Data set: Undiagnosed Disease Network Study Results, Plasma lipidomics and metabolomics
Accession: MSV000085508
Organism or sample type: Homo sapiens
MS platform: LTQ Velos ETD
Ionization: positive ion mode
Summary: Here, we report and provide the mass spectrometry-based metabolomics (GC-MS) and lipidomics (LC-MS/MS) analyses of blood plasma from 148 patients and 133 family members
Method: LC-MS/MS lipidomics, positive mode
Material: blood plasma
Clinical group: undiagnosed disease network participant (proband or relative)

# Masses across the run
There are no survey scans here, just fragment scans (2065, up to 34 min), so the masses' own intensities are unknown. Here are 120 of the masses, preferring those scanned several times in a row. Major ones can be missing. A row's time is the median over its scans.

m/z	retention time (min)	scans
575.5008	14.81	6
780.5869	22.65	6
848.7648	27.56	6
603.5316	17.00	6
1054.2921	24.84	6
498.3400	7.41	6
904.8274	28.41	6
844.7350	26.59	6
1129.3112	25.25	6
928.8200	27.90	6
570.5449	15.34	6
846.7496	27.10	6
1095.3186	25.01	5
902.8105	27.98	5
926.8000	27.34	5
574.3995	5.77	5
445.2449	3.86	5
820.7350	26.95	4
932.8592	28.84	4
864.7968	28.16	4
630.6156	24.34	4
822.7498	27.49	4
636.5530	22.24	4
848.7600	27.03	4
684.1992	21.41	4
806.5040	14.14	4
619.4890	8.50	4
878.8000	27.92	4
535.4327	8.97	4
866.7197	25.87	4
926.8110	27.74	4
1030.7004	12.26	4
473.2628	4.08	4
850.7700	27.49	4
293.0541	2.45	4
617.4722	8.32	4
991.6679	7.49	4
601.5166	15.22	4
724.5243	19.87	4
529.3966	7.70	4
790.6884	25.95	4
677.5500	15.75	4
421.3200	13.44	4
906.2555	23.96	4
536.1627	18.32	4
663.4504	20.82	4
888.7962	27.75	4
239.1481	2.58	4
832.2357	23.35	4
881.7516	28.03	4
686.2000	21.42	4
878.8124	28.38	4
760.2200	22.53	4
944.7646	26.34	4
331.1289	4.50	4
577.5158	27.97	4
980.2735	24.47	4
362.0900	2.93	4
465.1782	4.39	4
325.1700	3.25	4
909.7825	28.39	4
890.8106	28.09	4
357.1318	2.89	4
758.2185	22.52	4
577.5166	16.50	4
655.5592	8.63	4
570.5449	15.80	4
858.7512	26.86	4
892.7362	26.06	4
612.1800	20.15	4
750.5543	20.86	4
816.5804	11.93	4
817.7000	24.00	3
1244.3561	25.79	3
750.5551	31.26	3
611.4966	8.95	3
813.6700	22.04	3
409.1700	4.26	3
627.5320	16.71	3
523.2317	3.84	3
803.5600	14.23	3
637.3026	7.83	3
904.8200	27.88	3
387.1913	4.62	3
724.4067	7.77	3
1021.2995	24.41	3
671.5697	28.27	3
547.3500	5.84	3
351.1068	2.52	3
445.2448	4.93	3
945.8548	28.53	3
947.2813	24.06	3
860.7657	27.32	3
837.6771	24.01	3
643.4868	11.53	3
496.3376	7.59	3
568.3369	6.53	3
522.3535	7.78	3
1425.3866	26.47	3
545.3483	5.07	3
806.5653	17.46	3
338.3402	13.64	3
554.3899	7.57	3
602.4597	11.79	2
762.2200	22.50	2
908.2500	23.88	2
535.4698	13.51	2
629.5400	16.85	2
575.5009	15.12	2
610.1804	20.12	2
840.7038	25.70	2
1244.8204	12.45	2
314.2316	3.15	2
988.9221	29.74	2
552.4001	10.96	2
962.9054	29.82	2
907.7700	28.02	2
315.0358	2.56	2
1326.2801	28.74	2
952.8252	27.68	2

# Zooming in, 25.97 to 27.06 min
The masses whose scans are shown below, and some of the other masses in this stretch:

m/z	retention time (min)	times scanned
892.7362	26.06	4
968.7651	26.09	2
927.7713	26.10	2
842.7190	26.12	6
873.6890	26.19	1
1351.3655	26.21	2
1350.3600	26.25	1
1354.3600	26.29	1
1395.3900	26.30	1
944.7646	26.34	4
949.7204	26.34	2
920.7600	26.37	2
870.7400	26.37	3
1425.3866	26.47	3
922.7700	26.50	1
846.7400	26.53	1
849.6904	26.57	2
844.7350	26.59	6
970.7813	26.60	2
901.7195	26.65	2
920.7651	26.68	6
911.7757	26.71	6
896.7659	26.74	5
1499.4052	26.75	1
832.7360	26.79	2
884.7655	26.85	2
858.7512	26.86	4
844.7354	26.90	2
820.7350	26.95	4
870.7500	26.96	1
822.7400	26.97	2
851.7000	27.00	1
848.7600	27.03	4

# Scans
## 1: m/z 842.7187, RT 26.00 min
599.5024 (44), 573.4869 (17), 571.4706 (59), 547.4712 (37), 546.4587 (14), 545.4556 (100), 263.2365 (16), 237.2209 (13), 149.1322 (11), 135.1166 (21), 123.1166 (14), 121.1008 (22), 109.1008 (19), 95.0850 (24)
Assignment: Level 3: TG 50:5 | C53H92O6 | [M+NH4]+.
Fragment ions: 599.5024 C39H67O4+; 573.4869 C37H65O4+; 571.4706 C37H63O4+; 547.4712 C35H63O4+; 545.4556 C35H61O4+; 263.2365 C18H31O+; 237.2209 C16H29O+; 149.1322 C11H17+; 135.1166 C10H15+; 123.1166 C9H15+; 121.1008 C9H13+; 109.1008 C8H13+; 95.0850 C7H11+

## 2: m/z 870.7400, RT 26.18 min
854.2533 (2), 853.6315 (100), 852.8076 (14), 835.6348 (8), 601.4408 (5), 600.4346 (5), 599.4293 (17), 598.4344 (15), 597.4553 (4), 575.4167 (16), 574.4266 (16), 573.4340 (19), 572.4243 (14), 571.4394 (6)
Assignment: Ion formula C55H98NO6+; adduct and structure open. The selected precursor is its M+2 isotope peak.

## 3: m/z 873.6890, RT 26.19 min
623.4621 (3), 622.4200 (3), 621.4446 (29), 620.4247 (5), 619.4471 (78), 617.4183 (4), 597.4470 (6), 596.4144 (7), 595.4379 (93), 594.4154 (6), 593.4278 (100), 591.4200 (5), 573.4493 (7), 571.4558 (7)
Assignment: Best ion formula, uncertain: C55H94NaO6+. A better scan would help confirm this.

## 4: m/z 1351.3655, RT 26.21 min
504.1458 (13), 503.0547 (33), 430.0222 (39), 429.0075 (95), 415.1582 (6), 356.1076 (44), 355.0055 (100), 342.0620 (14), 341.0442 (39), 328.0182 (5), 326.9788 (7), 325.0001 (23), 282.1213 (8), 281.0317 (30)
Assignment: Reads as siloxane background ion. A better scan would help confirm this. Confidence 0.93.

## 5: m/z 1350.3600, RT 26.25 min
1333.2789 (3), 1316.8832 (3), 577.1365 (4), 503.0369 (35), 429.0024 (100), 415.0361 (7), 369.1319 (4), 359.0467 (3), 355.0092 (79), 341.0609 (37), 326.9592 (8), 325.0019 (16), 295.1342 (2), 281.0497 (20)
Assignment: Reads as siloxane background ion. A better scan would help confirm this. Confidence 0.91.

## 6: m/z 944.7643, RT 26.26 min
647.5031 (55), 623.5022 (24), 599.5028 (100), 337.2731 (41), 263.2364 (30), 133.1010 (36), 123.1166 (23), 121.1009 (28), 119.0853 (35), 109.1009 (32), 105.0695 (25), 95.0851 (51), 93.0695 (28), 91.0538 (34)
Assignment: triacylglycerol; TG 58:10; C61H98O6; [M+NH4]+. Only the total of carbons and double bonds is known.
Fragment ions: 647.5031 C43H67O4+; 623.5022 C41H67O4+; 599.5028 C39H67O4+; 337.2731 C21H37O3+; 263.2364 C18H31O+; 133.1010 C10H13+; 123.1166 C9H15+; 121.1009 C9H13+; 119.0853 C9H11+; 109.1009 C8H13+; 105.0695 C8H9+; 95.0851 C7H11+; 93.0695 C7H9+; 91.0538 C7H7+

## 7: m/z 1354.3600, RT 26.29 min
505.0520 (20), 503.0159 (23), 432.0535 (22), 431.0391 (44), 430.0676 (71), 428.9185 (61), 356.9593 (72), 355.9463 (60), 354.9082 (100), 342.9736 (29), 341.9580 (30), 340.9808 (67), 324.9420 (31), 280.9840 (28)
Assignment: Reads as siloxane background ion. A better scan would help confirm this. Confidence 0.93.

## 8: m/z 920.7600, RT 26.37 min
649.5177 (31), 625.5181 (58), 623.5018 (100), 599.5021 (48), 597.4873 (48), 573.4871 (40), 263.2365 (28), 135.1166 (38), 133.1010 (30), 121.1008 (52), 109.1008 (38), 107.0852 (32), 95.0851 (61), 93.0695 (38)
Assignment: Lipid: TG 56:8 (C59H98O6, [M+NH4]+).
Fragment ions: 649.5177 C43H69O4+; 625.5181 C41H69O4+; 623.5018 C41H67O4+; 599.5021 C39H67O4+; 597.4873 C39H65O4+; 573.4871 C37H65O4+; 263.2365 C18H31O+; 135.1166 C10H15+; 133.1010 C10H13+; 121.1008 C9H13+; 109.1008 C8H13+; 107.0852 C8H11+; 95.0851 C7H11+; 93.0695 C7H9+

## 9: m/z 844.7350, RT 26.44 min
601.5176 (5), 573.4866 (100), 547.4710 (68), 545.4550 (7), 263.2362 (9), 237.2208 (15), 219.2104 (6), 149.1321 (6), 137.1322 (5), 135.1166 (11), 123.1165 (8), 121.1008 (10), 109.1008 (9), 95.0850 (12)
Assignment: [M+NH4]+ of TG 50:4, C53H94O6 (rule-based lipid annotation). Sum composition; the individual chains are not resolved.
Fragment ions: 601.5176 C39H69O4+; 573.4866 C37H65O4+; 547.4710 C35H63O4+; 545.4550 C35H61O4+; 263.2362 C18H31O+; 237.2208 C16H29O+; 219.2104 C16H27+; 149.1321 C11H17+; 137.1322 C10H17+; 135.1166 C10H15+; 123.1165 C9H15+; 121.1008 C9H13+; 109.1008 C8H13+; 95.0850 C7H11+

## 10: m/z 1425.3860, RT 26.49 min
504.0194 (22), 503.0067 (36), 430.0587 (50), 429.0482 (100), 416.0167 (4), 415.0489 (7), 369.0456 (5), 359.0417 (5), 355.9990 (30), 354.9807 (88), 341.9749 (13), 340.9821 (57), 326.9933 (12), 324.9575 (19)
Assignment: Reads as siloxane background ion. A better scan would help confirm this. Confidence 0.93.

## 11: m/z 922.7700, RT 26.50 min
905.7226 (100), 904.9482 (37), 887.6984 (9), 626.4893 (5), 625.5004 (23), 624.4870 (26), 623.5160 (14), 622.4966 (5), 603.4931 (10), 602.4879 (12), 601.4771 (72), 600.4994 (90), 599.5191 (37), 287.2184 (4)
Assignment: Best ion formula, uncertain: C59H102NO6+. The selected precursor is its M+2 isotope peak.

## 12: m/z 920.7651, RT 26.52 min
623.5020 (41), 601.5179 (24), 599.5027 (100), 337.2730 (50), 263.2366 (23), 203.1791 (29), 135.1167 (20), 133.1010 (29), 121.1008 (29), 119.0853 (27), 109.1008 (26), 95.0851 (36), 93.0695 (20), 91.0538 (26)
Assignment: Lipid: TG 56:8 (C59H98O6, [M+NH4]+).
Fragment ions: 623.5020 C41H67O4+; 601.5179 C39H69O4+; 599.5027 C39H67O4+; 337.2730 C21H37O3+; 263.2366 C18H31O+; 203.1791 C15H23+; 135.1167 C10H15+; 133.1010 C10H13+; 121.1008 C9H13+; 119.0853 C9H11+; 109.1008 C8H13+; 95.0851 C7H11+; 93.0695 C7H9+; 91.0538 C7H7+

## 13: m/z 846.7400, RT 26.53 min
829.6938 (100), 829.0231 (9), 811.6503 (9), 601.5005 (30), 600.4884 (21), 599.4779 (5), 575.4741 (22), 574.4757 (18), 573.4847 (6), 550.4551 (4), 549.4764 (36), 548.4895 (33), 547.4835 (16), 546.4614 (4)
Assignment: Best ion formula, uncertain: C53H98NO6+. The selected precursor is its M+2 isotope peak.

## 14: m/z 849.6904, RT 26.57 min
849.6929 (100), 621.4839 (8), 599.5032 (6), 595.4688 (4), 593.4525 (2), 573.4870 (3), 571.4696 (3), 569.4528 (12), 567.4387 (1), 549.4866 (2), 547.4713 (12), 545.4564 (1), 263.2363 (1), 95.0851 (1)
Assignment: Appears at about the same time as scan 9, and together they fit one molecule, C53H94O6, as [M+NH4]+ there and [M+Na]+ here. The ion is then C53H94NaO6+.
Fragment ions: 849.6929 C53H94NaO6+ (precursor); 621.4839 C39H66NaO4+; 599.5032 C39H67O4+; 593.4525 C37H62NaO4+; 573.4870 C37H65O4+; 549.4866 C35H65O4+; 547.4713 C35H63O4+; 545.4564 C35H61O4+; 263.2363 C18H31O+; 95.0851 C7H11+

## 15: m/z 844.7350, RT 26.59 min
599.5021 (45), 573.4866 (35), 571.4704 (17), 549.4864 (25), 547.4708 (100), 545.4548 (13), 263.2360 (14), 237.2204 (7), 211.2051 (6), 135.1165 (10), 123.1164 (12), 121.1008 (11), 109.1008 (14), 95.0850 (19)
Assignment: [M+NH4]+ of TG 50:4, C53H94O6 (rule-based lipid annotation).
Fragment ions: 599.5021 C39H67O4+; 573.4866 C37H65O4+; 571.4704 C37H63O4+; 549.4864 C35H65O4+; 547.4708 C35H63O4+; 545.4548 C35H61O4+; 263.2360 C18H31O+; 237.2204 C16H29O+; 211.2051 C14H27O+; 135.1165 C10H15+; 123.1164 C9H15+; 121.1008 C9H13+; 109.1008 C8H13+; 95.0850 C7H11+

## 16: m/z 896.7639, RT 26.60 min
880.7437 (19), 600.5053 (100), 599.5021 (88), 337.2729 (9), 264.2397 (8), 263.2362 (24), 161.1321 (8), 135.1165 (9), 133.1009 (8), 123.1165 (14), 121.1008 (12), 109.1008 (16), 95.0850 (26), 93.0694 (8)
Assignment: triacylglycerol; TG 54:6; C57H98O6; [M+NH4]+. Sum composition; the individual chains are not resolved.
Fragment ions: 599.5021 C39H67O4+; 337.2729 C21H37O3+; 263.2362 C18H31O+; 161.1321 C12H17+; 135.1165 C10H15+; 133.1009 C10H13+; 123.1165 C9H15+; 121.1008 C9H13+; 109.1008 C8H13+; 95.0850 C7H11+; 93.0694 C7H9+

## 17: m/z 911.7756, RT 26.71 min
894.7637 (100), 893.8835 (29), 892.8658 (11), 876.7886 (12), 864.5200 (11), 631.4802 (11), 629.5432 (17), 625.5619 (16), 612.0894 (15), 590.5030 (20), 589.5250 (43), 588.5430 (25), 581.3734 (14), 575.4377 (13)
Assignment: Best ion formula, uncertain: C57H103N2O6+. Another ion of the same compound would help confirm this.

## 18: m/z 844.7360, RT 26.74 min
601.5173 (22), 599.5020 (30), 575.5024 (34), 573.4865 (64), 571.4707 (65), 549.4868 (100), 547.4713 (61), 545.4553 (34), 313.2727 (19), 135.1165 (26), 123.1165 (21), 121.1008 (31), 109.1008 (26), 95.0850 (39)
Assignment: [M+NH4]+ of TG 50:4, C53H94O6 (rule-based lipid annotation).
Fragment ions: 601.5173 C39H69O4+; 599.5020 C39H67O4+; 575.5024 C37H67O4+; 573.4865 C37H65O4+; 571.4707 C37H63O4+; 549.4868 C35H65O4+; 547.4713 C35H63O4+; 545.4553 C35H61O4+; 313.2727 C19H37O3+; 135.1165 C10H15+; 123.1165 C9H15+; 121.1008 C9H13+; 109.1008 C8H13+; 95.0850 C7H11+

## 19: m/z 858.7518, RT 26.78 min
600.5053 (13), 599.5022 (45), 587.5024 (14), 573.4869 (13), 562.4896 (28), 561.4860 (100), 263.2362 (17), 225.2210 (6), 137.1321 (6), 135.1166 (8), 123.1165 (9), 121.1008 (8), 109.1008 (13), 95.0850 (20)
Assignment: Lipid: TG 51:4 (C54H96O6, [M+NH4]+).
Fragment ions: 599.5022 C39H67O4+; 587.5024 C38H67O4+; 573.4869 C37H65O4+; 561.4860 C36H65O4+; 263.2362 C18H31O+; 225.2210 C15H29O+; 137.1321 C10H17+; 135.1166 C10H15+; 123.1165 C9H15+; 121.1008 C9H13+; 109.1008 C8H13+; 95.0850 C7H11+

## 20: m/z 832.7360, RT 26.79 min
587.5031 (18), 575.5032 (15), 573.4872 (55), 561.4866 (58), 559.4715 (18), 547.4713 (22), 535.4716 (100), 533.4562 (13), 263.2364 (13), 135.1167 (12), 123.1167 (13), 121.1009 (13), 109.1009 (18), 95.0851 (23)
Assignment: Lipid: TG 49:3 (C52H94O6, [M+NH4]+).
Fragment ions: 587.5031 C38H67O4+; 575.5032 C37H67O4+; 573.4872 C37H65O4+; 561.4866 C36H65O4+; 559.4715 C36H63O4+; 547.4713 C35H63O4+; 535.4716 C34H63O4+; 533.4562 C34H61O4+; 263.2364 C18H31O+; 135.1167 C10H15+; 123.1167 C9H15+; 121.1009 C9H13+; 109.1009 C8H13+; 95.0851 C7H11+

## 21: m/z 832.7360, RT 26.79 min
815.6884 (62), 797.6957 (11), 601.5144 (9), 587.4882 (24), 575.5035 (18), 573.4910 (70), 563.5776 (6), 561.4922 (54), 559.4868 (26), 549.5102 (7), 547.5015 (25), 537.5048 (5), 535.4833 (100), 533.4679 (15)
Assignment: Ion formula C52H98NO6+; adduct and structure open.

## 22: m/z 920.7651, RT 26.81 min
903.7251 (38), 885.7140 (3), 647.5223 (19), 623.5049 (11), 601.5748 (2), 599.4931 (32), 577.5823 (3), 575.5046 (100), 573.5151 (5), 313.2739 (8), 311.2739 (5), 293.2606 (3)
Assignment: Ion formula C59H102NO6+; adduct and structure open. Confidence 1.00. Class: Glycerolipids.
Fragment ions: 647.5223 C40H71O6+; 575.5046 C40H65NO+•; 313.2739 C19H37O3+; 311.2739 C23H35+

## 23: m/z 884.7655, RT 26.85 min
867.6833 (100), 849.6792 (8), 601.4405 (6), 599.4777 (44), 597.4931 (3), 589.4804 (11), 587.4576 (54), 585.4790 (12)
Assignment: Best ion formula, uncertain: C56H102NO6+. Much of the strong signal is not assigned to this ion.

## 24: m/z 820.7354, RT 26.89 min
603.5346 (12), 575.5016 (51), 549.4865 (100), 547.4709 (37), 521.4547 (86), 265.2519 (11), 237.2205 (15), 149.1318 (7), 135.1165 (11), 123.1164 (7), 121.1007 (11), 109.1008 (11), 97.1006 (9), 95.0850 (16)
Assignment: [M+NH4]+ of TG 48:2, C51H94O6 (rule-based lipid annotation).
Fragment ions: 603.5346 C39H71O4+; 575.5016 C37H67O4+; 549.4865 C35H65O4+; 547.4709 C35H63O4+; 521.4547 C33H61O4+; 265.2519 C18H33O+; 237.2205 C16H29O+; 149.1318 C11H17+; 135.1165 C10H15+; 123.1164 C9H15+; 121.1007 C9H13+; 109.1008 C8H13+; 97.1006 C7H13+; 95.0850 C7H11+

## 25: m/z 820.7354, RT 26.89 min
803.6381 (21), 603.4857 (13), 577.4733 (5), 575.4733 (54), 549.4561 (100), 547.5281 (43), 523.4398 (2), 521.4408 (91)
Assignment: Ion formula C51H98NO6+; adduct and structure open. A better scan would help confirm this.

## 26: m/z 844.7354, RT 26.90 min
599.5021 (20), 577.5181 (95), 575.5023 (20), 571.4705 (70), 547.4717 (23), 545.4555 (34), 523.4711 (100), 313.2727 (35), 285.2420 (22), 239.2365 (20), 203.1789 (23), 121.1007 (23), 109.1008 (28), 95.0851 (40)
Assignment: Level 3: TG 50:4 | C53H94O6 | [M+NH4]+. Sum composition; the individual chains are not resolved.
Fragment ions: 599.5021 C39H67O4+; 577.5181 C37H69O4+; 575.5023 C37H67O4+; 571.4705 C37H63O4+; 547.4717 C35H63O4+; 545.4555 C35H61O4+; 523.4711 C33H63O4+; 313.2727 C19H37O3+; 285.2420 C17H33O3+; 239.2365 C16H31O+; 203.1789 C15H23+; 121.1007 C9H13+; 109.1008 C8H13+; 95.0851 C7H11+

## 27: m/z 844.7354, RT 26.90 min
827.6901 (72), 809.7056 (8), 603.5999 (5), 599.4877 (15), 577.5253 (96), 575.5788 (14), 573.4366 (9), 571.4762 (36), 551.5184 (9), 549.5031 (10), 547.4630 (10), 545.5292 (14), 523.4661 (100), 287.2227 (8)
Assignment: Ion formula C53H98NO6+; adduct and structure open. A better scan would help confirm this.

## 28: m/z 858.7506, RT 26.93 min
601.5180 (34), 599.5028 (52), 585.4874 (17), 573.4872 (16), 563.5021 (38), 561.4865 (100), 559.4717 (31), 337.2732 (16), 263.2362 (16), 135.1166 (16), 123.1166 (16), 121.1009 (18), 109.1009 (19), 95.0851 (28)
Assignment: [M+NH4]+ of TG 51:4, C54H96O6 (rule-based lipid annotation). Only the total of carbons and double bonds is known.
Fragment ions: 601.5180 C39H69O4+; 599.5028 C39H67O4+; 585.4874 C38H65O4+; 573.4872 C37H65O4+; 563.5021 C36H67O4+; 561.4865 C36H65O4+; 559.4717 C36H63O4+; 337.2732 C21H37O3+; 263.2362 C18H31O+; 135.1166 C10H15+; 123.1166 C9H15+; 121.1009 C9H13+; 109.1009 C8H13+; 95.0851 C7H11+

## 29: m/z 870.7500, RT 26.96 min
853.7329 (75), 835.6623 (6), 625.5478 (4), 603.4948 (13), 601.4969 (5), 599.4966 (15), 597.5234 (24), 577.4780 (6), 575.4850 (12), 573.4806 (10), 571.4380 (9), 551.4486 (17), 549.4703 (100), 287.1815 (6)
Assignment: Best ion formula, uncertain: C55H100NO6+.

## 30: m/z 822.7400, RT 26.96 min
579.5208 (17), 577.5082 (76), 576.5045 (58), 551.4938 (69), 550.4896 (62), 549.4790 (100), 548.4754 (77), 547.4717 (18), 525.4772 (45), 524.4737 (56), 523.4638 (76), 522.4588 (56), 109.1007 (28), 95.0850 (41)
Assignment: Best ion formula, uncertain: C51H98NO6+. The selected precursor is its M+2 isotope peak.

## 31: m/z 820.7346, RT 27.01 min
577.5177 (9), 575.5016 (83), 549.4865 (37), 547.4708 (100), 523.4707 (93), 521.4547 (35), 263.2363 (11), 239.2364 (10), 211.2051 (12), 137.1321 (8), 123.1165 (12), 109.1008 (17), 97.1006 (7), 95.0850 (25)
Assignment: Lipid: TG 48:2 (C51H94O6, [M+NH4]+). Only the total of carbons and double bonds is known.
Fragment ions: 577.5177 C37H69O4+; 575.5016 C37H67O4+; 549.4865 C35H65O4+; 547.4708 C35H63O4+; 523.4707 C33H63O4+; 521.4547 C33H61O4+; 263.2363 C18H31O+; 239.2364 C16H31O+; 211.2051 C14H27O+; 137.1321 C10H17+; 123.1165 C9H15+; 109.1008 C8H13+; 97.1006 C7H13+; 95.0850 C7H11+

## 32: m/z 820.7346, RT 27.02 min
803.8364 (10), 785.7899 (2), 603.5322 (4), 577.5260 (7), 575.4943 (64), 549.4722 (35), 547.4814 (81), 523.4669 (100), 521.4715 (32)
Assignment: Ion formula C51H98NO6+; adduct and structure open. A better scan would help confirm this.

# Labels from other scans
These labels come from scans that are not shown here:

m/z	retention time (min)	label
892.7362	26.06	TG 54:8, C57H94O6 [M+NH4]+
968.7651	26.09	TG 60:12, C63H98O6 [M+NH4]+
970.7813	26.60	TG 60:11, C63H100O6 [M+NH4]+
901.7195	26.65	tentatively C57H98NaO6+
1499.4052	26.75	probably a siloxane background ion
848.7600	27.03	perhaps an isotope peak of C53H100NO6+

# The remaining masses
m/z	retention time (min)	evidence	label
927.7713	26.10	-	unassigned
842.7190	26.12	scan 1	TG 50:5, C53H92O6 [M+NH4]+
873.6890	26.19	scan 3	tentatively C55H94NaO6+
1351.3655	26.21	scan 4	probably a siloxane background ion
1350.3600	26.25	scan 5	probably a siloxane background ion
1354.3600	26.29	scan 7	probably a siloxane background ion
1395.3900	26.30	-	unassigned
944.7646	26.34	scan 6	TG 58:10, C61H98O6 [M+NH4]+
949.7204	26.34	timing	probably [M+Na]+ of the molecule that gives 944.7646 (TG 58:10)
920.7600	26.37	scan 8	TG 56:8, C59H98O6 [M+NH4]+
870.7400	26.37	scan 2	perhaps an isotope peak of C55H98NO6+
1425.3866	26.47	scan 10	probably a siloxane background ion
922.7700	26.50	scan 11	perhaps an isotope peak of C59H102NO6+
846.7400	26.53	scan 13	perhaps an isotope peak of C53H98NO6+
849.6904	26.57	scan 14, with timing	probably [M+Na]+ of the molecule that gives 844.7350 (TG 50:4)
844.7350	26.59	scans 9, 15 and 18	TG 50:4, C53H94O6 [M+NH4]+
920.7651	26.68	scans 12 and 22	TG 56:8, C59H98O6 [M+NH4]+
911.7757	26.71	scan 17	tentatively C57H103N2O6+
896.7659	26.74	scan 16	TG 54:6, C57H98O6 [M+NH4]+
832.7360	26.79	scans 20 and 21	TG 49:3, C52H94O6 [M+NH4]+
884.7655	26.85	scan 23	tentatively C56H102NO6+ (the spectrum may be mixed)
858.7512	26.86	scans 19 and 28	TG 51:4, C54H96O6 [M+NH4]+
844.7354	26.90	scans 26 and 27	TG 50:4, C53H94O6 [M+NH4]+
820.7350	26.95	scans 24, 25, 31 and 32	TG 48:2, C51H94O6 [M+NH4]+
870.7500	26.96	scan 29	tentatively C55H100NO6+
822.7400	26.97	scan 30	perhaps an isotope peak of C51H98NO6+
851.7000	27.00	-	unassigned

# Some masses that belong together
- At 26.34 min, 2 masses probably come from one molecule, TG 58:10 (C61H98O6): 944.7646 [M+NH4]+ and 949.7204 [M+Na]+.
- At 26.59 min, 2 masses probably come from one molecule, TG 50:4 (C53H94O6): 844.7350 [M+NH4]+ and 849.6904 [M+Na]+.